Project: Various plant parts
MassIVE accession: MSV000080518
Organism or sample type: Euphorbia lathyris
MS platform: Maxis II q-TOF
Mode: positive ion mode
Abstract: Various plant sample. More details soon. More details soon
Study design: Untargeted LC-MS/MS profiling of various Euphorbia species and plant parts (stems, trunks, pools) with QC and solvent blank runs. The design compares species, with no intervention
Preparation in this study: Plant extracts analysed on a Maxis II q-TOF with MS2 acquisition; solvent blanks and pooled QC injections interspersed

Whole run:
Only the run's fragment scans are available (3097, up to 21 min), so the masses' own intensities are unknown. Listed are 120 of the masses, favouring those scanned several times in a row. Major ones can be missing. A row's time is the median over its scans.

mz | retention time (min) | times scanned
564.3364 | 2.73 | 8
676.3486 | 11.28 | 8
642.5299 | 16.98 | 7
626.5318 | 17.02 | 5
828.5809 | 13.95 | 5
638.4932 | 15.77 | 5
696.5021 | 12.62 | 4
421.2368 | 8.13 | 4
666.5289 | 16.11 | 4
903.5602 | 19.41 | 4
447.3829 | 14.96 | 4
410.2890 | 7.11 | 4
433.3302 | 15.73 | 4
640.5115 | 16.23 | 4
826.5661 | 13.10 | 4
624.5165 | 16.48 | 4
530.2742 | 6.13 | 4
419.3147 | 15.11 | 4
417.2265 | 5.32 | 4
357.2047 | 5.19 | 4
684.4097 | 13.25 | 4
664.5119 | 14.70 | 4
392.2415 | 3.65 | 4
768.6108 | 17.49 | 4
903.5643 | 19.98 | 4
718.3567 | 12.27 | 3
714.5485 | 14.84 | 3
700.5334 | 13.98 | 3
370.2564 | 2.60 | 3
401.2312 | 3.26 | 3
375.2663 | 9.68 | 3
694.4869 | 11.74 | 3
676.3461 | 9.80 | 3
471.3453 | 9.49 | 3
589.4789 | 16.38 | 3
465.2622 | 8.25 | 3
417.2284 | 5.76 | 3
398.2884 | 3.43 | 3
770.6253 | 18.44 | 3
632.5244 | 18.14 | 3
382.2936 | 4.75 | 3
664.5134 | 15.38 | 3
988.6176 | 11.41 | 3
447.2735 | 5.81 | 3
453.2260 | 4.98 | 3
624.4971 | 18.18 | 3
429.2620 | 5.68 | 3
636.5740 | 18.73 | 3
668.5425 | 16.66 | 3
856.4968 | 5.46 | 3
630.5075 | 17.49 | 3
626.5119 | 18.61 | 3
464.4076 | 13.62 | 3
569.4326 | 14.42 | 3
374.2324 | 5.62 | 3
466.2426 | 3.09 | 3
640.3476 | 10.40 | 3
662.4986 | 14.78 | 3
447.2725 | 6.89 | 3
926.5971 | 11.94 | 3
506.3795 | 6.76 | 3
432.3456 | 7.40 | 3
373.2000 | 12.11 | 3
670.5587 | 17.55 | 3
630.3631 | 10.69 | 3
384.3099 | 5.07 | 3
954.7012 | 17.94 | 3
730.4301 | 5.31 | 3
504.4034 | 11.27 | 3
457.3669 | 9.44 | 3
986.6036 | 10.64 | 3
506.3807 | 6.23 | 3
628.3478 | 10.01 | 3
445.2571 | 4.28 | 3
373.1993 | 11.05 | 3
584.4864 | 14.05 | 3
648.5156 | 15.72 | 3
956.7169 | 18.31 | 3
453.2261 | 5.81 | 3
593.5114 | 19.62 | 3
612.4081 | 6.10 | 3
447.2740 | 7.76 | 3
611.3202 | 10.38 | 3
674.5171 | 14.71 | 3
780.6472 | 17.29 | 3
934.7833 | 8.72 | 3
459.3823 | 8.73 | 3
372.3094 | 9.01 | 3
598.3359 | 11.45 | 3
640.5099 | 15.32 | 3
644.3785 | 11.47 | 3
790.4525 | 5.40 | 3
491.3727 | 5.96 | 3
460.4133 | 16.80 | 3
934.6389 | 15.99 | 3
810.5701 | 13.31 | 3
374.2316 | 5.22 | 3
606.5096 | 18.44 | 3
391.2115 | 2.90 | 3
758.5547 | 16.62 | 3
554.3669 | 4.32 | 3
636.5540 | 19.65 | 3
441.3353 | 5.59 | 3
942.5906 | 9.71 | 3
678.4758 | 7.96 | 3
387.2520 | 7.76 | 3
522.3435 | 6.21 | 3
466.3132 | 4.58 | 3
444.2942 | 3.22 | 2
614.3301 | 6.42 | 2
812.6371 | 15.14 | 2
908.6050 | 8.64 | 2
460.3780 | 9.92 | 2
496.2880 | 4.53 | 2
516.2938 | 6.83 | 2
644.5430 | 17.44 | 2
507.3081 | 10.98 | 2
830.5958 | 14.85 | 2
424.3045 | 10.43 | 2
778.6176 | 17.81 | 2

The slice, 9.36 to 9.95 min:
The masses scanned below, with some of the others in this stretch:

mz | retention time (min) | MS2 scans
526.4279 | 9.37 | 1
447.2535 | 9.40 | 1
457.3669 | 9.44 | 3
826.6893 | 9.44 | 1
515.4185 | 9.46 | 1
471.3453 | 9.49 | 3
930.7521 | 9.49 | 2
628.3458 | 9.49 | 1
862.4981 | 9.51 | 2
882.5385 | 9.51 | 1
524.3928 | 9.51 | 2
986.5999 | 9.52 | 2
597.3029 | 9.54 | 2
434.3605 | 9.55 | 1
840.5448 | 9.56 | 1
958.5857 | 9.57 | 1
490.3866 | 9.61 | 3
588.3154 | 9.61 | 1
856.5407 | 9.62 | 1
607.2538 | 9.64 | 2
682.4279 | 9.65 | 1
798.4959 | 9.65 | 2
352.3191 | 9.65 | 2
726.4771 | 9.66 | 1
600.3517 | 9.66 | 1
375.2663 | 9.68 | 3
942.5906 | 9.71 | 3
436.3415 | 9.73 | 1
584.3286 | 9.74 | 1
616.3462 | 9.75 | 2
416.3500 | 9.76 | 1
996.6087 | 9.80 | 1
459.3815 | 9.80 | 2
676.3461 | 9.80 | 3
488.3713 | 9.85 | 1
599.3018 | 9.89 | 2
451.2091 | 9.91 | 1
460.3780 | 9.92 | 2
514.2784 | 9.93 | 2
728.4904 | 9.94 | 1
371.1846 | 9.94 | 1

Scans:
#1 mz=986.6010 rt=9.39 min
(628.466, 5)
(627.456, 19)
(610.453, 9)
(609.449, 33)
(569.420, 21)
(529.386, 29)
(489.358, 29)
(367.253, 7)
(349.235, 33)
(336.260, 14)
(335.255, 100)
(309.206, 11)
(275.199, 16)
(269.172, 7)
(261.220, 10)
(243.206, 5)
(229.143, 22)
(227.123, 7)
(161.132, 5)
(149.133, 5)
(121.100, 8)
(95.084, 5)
Tentative composition C51H88NO17+.
Peak formulas, by exact mass:
95.084: C7H11+
229.143: C12H21O4+
261.220: C18H29O+
269.172: C15H25O4+
275.199: C18H27O2+
309.206: C18H29O4+
335.255: C21H35O3+
349.235: C21H33O4+
609.449: C39H61O5+
627.456: C39H63O6+

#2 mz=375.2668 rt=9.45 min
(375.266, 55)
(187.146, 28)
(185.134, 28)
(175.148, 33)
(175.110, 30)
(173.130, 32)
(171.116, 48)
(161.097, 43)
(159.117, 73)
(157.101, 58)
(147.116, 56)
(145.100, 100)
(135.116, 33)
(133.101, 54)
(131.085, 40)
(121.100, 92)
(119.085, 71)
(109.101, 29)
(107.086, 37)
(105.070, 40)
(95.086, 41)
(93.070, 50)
Tentative composition C27H35O+.
Peak formulas, by exact mass:
93.070: C7H9+
95.086: C7H11+
105.070: C8H9+
109.101: C8H13+
119.085: C9H11+
131.085: C10H11+
135.116: C10H15+
145.100: C11H13+
147.116: C11H15+
157.101: C12H13+
171.116: C13H15+
175.110: C12H15O+
175.148: C13H19+
187.146: C14H19+
375.266: precursor
Candidates, with the chance of each:
3-hydroxy-10'-apo-alpha-carotenal, CC(C=CC=O)=CC=CC=C(C)C=CC=C(C)C=CC1C(C)=CC(O)CC1(C)C as [M+H-H2O]+ (0.13)
CC(C=CC=O)=CC=CC=C(C)C=CC=C(C)C=CC1C(C)=CC=CC1(C)C as [M+H]+ (in silico) (0.09)
something else (0.78)

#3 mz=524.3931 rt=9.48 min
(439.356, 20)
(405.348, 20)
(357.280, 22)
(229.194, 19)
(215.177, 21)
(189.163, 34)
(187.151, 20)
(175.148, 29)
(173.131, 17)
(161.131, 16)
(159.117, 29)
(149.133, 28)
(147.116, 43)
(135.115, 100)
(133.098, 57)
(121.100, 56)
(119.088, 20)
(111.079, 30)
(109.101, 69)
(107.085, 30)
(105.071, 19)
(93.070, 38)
The ion is C30H54NO6+.
Peak formulas, by exact mass:
93.070: C7H9+
107.085: C8H11+
109.101: C8H13+
111.079: C7H11O+
135.115: C10H15+
147.116: C11H15+
173.131: C13H17+
175.148: C13H19+
189.163: C14H21+
215.177: C16H23+
229.194: C17H25+

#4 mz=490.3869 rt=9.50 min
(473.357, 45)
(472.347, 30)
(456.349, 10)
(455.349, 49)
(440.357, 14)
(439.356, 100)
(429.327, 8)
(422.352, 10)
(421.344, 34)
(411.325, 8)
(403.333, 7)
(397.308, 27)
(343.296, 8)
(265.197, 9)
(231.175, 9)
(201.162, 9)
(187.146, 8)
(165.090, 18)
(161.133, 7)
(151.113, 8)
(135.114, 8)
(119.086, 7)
Likely formula C30H48O4 ([M+NH4]+, ion C30H52NO4+).

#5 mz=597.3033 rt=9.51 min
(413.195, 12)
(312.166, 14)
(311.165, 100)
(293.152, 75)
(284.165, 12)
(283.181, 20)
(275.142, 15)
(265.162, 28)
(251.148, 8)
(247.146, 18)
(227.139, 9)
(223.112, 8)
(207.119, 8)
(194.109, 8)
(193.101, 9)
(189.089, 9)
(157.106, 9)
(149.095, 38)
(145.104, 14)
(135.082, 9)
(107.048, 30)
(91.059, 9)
Tentative composition C34H45O9+.
Peak formulas, by exact mass:
107.048: C7H7O+
149.095: C10H13O+
189.089: C12H13O2+
193.101: C15H13+
223.112: C16H15O+
247.146: C19H19+
251.148: C11H23O6+
265.162: C12H25O6+
275.142: C20H19O+
293.152: C20H21O2+
413.195: C24H29O6+
Candidates for C34H44O9 [M+H]+, with the chance of each:
CCCC=CC=CC=CC(=O)OCC1(C)C2C3C=C(COC(C)=O)CC4(O)C(=O)C(C)=CC4C3(O)C(C)CC21OC(C)=O (0.20)
CCCC=CC=CC=CC(=O)OC1C(C)C2(OC(C)=O)C3C=C(C)C(=O)C3C(O)C(CO)=CC2C2C(C)(C)C12OC(C)=O (in silico) (0.03)
something else (0.77)

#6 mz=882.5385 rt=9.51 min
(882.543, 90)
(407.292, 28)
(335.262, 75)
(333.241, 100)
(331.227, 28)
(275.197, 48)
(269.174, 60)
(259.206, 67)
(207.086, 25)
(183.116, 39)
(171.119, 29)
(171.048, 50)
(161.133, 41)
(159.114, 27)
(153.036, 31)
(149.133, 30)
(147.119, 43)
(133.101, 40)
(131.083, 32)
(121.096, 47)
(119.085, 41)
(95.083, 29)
By mass alone: 119.085 C9H11+.

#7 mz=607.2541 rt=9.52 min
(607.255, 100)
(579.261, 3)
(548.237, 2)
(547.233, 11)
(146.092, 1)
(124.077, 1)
Mass differences fit CO to 579.261, C2H4O2 to 547.233.

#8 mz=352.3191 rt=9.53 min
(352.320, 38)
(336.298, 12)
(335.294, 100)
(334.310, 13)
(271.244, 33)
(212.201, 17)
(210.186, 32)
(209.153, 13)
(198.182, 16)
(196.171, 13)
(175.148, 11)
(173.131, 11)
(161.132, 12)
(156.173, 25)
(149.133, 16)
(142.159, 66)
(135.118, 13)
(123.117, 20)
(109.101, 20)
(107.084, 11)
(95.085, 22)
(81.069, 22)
Likely formula C22H41NO2 ([M+H]+, ion C22H42NO2+).
Peak formulas, by exact mass:
81.069: C6H9+
95.085: C7H11+
107.084: C8H11+
109.101: C8H13+
123.117: C9H15+
142.159: C9H20N+
156.173: C10H22N+
173.131: C13H17+
175.148: C13H19+
209.153: C13H21O2+
334.310: C22H40NO+
335.294: C22H39O2+
352.320: precursor

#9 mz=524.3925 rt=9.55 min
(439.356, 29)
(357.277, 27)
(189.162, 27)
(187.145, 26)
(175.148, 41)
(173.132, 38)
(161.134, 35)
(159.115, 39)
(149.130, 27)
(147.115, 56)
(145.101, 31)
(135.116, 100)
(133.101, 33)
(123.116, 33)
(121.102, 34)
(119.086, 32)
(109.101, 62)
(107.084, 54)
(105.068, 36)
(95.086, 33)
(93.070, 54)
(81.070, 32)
The ion is C30H54NO6+.
Peak formulas, by exact mass:
81.070: C6H9+
93.070: C7H9+
95.086: C7H11+
105.068: C8H9+
109.101: C8H13+
119.086: C9H11+
123.116: C9H15+
135.116: C10H15+
145.101: C11H13+
147.115: C11H15+
159.115: C12H15+
173.132: C13H17+
175.148: C13H19+
189.162: C14H21+

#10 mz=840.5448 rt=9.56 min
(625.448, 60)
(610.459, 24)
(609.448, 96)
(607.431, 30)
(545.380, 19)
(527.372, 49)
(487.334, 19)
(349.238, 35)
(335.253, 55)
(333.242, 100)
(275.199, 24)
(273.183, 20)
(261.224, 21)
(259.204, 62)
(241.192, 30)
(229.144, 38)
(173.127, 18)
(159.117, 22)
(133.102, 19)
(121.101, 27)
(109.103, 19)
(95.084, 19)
No confident match or formula.

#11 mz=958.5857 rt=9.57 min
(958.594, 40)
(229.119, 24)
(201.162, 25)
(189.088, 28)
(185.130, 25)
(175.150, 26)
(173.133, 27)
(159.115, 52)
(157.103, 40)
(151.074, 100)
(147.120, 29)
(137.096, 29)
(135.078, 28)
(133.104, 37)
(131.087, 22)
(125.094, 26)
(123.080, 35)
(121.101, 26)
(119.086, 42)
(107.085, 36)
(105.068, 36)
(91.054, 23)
Tentative composition C53H84NO14+. A better scan would help confirm this.
Peak formulas, by exact mass:
91.054: C7H7+
105.068: C8H9+
107.085: C8H11+
119.086: C9H11+
123.080: C8H11O+
137.096: C9H13O+
151.074: C9H11O2+
185.130: C14H17+
201.162: C15H21+
958.594: precursor

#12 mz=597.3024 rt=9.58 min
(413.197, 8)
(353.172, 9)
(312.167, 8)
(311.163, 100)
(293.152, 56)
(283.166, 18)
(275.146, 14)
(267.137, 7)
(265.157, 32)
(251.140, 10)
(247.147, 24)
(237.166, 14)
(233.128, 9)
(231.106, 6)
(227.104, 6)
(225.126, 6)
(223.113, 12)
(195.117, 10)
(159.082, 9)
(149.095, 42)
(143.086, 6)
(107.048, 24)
Likely formula C34H44O9 ([M+H]+, ion C34H45O9+). Class: Prenol lipids.
Peak formulas, by exact mass:
107.048: C7H7O+
143.086: C11H11+
149.095: C10H13O+
225.126: C16H17O+
227.104: C15H15O2+
247.147: C19H19+
265.157: C19H21O+
267.137: C18H19O2+
275.146: C13H23O6+
283.166: C19H23O2+
293.152: C20H21O2+
311.163: C20H23O3+
353.172: C22H25O4+

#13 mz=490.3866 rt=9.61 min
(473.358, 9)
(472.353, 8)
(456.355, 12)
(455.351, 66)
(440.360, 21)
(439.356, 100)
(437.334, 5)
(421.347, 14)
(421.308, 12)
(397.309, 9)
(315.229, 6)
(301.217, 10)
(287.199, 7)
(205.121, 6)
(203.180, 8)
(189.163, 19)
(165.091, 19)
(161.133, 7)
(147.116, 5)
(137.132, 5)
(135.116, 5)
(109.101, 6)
The ion is C30H52NO4+.

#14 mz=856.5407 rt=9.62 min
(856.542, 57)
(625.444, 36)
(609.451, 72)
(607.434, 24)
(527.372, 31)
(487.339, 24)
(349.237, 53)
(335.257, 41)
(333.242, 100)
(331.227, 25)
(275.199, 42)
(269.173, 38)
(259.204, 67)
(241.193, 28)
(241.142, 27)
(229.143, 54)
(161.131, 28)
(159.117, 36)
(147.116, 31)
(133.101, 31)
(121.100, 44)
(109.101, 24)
By mass alone: 159.117 C12H15+, 147.116 C11H15+, 109.101 C8H13+.

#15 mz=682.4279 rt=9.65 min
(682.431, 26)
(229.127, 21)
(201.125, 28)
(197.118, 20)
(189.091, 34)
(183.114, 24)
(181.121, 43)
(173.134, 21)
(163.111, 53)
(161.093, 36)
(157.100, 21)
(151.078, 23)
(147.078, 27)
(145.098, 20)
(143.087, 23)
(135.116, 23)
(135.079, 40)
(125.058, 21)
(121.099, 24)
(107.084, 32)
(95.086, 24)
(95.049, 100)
By mass alone: 163.111 C11H15O+, 157.100 C12H13+, 135.116 C10H15+, 95.086 C7H11+, 95.049 C6H7O+.

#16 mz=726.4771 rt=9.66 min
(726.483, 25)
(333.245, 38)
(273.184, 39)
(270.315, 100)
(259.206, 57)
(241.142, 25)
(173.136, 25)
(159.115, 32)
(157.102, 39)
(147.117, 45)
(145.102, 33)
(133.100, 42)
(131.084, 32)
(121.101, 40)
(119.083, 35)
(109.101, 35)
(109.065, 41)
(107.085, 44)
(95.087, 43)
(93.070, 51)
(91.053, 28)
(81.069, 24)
The ion is C39H68NO11+.
Peak formulas, by exact mass:
81.069: C6H9+
91.053: C7H7+
93.070: C7H9+
107.085: C8H11+
109.065: C7H9O+
109.101: C8H13+
131.084: C10H11+
159.115: C12H15+
241.142: C13H21O4+
270.315: C18H40N+
273.184: C18H25O2+
333.245: C24H31N+•
726.483: precursor

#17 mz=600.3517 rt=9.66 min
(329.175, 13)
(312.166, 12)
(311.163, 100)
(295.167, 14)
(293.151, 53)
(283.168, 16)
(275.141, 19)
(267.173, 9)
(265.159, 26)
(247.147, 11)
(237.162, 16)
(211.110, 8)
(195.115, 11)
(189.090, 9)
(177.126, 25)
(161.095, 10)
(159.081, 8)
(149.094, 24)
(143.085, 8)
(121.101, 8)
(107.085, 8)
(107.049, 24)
Likely formula C34H46O8 ([M+NH4]+, ion C34H50NO8+). Class: Prenol lipids. A better scan would help confirm this.
Peak formulas, by exact mass:
107.049: C7H7O+
107.085: C8H11+
143.085: C11H11+
161.095: C11H13O+
177.126: C12H17O+
189.090: C12H13O2+
195.115: C15H15+
211.110: C15H15O+
237.162: C18H21+
247.147: C19H19+
267.173: C19H23O+
275.141: C20H19O+
283.168: C19H23O2+
293.151: C20H21O2+
295.167: C20H23O2+
311.163: C20H23O3+
329.175: C23H23NO+•

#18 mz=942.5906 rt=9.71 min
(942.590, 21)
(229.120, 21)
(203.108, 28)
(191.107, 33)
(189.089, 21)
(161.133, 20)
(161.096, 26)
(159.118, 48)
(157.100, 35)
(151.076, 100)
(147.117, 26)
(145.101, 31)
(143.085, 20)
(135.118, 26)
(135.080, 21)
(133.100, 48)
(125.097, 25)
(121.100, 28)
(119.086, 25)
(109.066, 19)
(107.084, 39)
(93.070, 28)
By mass alone: 157.100 C12H13+, 143.085 C11H11+, 135.080 C9H11O+, 93.070 C7H9+.

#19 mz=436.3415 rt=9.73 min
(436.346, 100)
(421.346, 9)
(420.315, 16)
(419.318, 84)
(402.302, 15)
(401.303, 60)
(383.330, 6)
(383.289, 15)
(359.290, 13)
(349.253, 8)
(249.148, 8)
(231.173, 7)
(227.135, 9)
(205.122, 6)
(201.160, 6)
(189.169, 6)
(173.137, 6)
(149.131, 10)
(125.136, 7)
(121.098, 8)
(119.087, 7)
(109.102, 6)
Mass differences fit H2O + NH3 to 401.303.

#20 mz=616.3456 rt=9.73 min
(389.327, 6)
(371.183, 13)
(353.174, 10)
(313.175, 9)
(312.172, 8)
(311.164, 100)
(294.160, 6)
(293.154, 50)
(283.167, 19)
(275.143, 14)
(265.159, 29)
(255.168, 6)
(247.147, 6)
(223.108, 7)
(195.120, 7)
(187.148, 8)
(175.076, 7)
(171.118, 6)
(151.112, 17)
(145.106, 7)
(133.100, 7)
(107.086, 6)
Likely formula C34H46O9 ([M+NH4]+, ion C34H50NO9+). Class: Prenol lipids.
Peak formulas, by exact mass:
107.086: C8H11+
187.148: C14H19+
247.147: C19H19+
275.143: C20H19O+
283.167: C19H23O2+
311.164: C20H23O3+
312.172: C23H22N+
353.174: C22H25O4+
371.183: C22H27O5+

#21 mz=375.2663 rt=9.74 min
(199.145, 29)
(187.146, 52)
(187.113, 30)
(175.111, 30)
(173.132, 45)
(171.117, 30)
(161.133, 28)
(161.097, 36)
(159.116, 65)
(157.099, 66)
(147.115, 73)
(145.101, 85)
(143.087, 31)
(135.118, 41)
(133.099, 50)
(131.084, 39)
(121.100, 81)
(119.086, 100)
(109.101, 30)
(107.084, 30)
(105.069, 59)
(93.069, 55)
By mass alone: 173.132 C13H17+, 171.117 C13H15+, 159.116 C12H15+, 147.115 C11H15+, 145.101 C11H13+, 109.101 C8H13+, 107.084 C8H11+, 105.069 C8H9+, 93.069 C7H9+.

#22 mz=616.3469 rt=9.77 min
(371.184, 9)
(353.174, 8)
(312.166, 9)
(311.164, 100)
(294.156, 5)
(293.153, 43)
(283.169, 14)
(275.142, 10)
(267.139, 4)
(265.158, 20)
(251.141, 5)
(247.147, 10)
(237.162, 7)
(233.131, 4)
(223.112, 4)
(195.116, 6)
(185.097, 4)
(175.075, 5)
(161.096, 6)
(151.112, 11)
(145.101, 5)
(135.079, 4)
Likely formula C34H46O9 ([M+NH4]+, ion C34H50NO9+). Class: Prenol lipids.
Peak formulas, by exact mass:
145.101: C11H13+
151.112: C10H15O+
161.096: C11H13O+
175.075: C11H11O2+
195.116: C15H15+
237.162: C18H21+
247.147: C19H19+
251.141: C18H19O+
265.158: C19H21O+
275.142: C20H19O+
283.169: C19H23O2+
293.153: C20H21O2+
311.164: C20H23O3+
353.174: C22H25O4+
371.184: C22H27O5+

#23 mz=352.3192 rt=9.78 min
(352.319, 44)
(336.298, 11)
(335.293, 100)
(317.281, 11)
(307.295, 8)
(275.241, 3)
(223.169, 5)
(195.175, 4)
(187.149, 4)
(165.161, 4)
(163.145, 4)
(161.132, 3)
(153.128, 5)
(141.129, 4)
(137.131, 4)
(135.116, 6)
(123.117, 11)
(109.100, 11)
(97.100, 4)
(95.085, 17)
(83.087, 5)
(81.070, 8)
The ion is C22H42NO2+.
Peak formulas, by exact mass:
81.070: C6H9+
95.085: C7H11+
109.100: C8H13+
123.117: C9H15+
135.116: C10H15+
223.169: C14H23O2+
317.281: C22H37O+
335.293: C22H39O2+
352.319: precursor

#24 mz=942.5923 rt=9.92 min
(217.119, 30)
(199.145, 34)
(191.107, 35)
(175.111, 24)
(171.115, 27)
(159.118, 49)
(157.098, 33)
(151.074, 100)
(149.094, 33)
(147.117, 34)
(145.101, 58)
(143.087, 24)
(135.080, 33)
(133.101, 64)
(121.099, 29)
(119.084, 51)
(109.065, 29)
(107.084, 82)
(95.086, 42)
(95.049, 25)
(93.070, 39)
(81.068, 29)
By mass alone: 171.115 C13H15+, 145.101 C11H13+, 135.080 C9H11O+, 119.084 C9H11+, 107.084 C8H11+, 95.086 C7H11+, 95.049 C6H7O+, 93.070 C7H9+.

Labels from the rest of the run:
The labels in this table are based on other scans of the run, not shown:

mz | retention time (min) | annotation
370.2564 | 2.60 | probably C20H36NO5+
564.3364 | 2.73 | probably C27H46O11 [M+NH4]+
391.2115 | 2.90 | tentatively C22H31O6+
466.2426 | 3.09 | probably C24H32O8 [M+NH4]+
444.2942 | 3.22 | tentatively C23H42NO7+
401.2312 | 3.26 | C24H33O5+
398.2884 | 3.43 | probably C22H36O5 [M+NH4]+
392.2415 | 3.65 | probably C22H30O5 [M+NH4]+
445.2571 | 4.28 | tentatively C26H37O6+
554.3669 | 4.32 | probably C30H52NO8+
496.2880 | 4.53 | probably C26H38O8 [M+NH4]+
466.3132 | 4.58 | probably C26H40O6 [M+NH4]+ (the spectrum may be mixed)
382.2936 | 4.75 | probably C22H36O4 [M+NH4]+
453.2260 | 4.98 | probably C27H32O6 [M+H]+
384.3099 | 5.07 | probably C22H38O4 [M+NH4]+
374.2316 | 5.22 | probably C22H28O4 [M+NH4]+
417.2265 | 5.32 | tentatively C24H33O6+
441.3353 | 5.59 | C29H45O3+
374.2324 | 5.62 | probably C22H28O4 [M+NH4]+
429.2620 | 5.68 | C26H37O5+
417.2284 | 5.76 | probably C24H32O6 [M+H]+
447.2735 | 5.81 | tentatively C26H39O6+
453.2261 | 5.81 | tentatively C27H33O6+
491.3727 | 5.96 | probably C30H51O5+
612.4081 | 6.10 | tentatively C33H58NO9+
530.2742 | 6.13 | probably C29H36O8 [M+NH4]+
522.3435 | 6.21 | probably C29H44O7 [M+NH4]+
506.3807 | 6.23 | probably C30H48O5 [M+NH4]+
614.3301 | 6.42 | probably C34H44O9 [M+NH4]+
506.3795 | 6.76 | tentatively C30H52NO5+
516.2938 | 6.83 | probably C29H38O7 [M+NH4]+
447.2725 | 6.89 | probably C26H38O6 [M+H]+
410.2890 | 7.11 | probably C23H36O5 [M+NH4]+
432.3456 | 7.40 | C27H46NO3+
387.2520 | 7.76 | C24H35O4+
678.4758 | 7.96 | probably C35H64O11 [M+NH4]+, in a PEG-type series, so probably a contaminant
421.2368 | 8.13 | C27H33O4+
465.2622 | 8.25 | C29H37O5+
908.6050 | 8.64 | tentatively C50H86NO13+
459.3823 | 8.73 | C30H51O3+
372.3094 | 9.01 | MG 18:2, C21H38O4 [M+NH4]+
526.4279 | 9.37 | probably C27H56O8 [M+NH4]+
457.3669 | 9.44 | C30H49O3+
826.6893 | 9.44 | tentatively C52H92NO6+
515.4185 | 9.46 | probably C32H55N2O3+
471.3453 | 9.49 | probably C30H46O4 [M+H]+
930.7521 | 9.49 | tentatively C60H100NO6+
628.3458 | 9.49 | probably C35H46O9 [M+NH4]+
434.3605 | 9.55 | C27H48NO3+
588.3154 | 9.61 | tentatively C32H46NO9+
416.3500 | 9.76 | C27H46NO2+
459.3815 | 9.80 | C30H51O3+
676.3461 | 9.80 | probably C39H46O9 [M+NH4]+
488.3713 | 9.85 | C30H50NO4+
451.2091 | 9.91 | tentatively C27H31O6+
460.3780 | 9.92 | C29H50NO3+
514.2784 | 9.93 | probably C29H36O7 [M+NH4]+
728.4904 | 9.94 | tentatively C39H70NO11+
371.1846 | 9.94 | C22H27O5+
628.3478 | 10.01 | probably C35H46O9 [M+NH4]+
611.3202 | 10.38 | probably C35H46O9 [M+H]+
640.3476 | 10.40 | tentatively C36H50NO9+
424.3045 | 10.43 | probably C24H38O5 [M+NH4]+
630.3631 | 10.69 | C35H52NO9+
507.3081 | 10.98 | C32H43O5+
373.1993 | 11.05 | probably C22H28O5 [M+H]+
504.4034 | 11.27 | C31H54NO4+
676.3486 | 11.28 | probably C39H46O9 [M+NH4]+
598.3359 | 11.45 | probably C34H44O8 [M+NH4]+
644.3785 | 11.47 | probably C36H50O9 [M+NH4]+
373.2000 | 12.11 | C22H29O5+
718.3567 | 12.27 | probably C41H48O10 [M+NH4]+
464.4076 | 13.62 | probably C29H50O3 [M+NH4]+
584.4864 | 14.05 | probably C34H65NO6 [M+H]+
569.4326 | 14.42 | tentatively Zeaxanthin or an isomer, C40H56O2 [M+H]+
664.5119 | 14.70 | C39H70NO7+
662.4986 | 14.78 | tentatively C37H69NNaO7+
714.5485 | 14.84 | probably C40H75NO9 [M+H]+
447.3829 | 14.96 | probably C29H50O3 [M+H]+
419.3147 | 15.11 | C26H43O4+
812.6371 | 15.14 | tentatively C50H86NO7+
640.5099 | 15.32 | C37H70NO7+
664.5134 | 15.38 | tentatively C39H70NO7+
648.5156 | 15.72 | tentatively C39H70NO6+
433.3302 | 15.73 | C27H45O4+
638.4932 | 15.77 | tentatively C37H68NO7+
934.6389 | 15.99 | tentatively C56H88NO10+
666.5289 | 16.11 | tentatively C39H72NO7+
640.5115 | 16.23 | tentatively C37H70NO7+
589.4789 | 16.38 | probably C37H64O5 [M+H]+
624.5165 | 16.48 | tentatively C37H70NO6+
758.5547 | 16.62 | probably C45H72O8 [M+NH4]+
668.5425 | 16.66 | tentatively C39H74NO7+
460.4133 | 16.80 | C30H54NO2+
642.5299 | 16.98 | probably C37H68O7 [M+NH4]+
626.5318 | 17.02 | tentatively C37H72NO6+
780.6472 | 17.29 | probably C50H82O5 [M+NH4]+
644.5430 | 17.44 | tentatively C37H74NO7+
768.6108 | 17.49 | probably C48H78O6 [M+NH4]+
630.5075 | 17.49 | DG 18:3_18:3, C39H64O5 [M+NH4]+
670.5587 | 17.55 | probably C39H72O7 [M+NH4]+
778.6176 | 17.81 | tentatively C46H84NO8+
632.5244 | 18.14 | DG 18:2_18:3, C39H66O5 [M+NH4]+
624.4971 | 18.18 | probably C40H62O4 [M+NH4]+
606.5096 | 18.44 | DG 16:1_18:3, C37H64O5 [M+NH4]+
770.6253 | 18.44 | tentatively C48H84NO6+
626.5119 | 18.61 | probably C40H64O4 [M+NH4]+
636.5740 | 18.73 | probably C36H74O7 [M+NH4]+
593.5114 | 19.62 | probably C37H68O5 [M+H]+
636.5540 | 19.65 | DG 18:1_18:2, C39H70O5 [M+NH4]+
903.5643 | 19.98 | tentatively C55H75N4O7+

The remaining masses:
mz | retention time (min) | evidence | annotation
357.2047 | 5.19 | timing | probably [M+H]+ of the molecule that gives 374.2316 (C22H28O4)
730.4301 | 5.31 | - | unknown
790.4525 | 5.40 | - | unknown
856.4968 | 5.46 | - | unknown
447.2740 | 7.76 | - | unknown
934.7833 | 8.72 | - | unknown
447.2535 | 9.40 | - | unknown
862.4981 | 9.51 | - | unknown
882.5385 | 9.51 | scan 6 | unknown
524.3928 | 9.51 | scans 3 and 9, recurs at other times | C30H54NO6+ (perhaps background, or a peak's tail)
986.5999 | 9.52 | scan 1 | tentatively C51H88NO17+
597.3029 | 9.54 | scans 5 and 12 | probably C34H44O9 [M+H]+
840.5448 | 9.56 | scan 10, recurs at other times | unknown (perhaps background, or a peak's tail)
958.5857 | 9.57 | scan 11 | tentatively C53H84NO14+
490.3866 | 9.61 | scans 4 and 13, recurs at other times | probably C30H48O4 [M+NH4]+ (perhaps background, or a peak's tail)
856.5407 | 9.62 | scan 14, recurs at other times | unknown (perhaps background, or a peak's tail)
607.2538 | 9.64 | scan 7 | unknown
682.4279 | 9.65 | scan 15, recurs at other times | unknown (perhaps background, or a peak's tail)
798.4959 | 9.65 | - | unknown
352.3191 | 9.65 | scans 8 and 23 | probably C22H41NO2 [M+H]+
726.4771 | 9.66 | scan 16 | C39H68NO11+
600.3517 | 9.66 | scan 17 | probably C34H46O8 [M+NH4]+
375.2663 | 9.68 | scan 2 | tentatively C27H35O+
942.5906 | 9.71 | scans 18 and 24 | unknown
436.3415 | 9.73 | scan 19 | unknown
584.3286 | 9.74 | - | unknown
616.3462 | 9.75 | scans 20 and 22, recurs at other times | probably C34H46O9 [M+NH4]+ (perhaps background, or a peak's tail)
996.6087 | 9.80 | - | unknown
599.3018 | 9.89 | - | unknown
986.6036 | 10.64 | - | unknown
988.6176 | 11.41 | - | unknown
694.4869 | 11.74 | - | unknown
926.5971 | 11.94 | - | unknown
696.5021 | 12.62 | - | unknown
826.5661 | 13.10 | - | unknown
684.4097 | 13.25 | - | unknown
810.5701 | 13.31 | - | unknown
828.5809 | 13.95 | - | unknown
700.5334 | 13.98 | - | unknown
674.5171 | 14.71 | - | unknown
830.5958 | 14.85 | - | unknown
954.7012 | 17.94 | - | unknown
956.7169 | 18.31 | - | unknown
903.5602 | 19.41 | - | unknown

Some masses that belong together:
- At 5.22 min, 2 masses probably come from one molecule, C22H28O4: 374.2316 [M+NH4]+ and 357.2047 [M+H]+.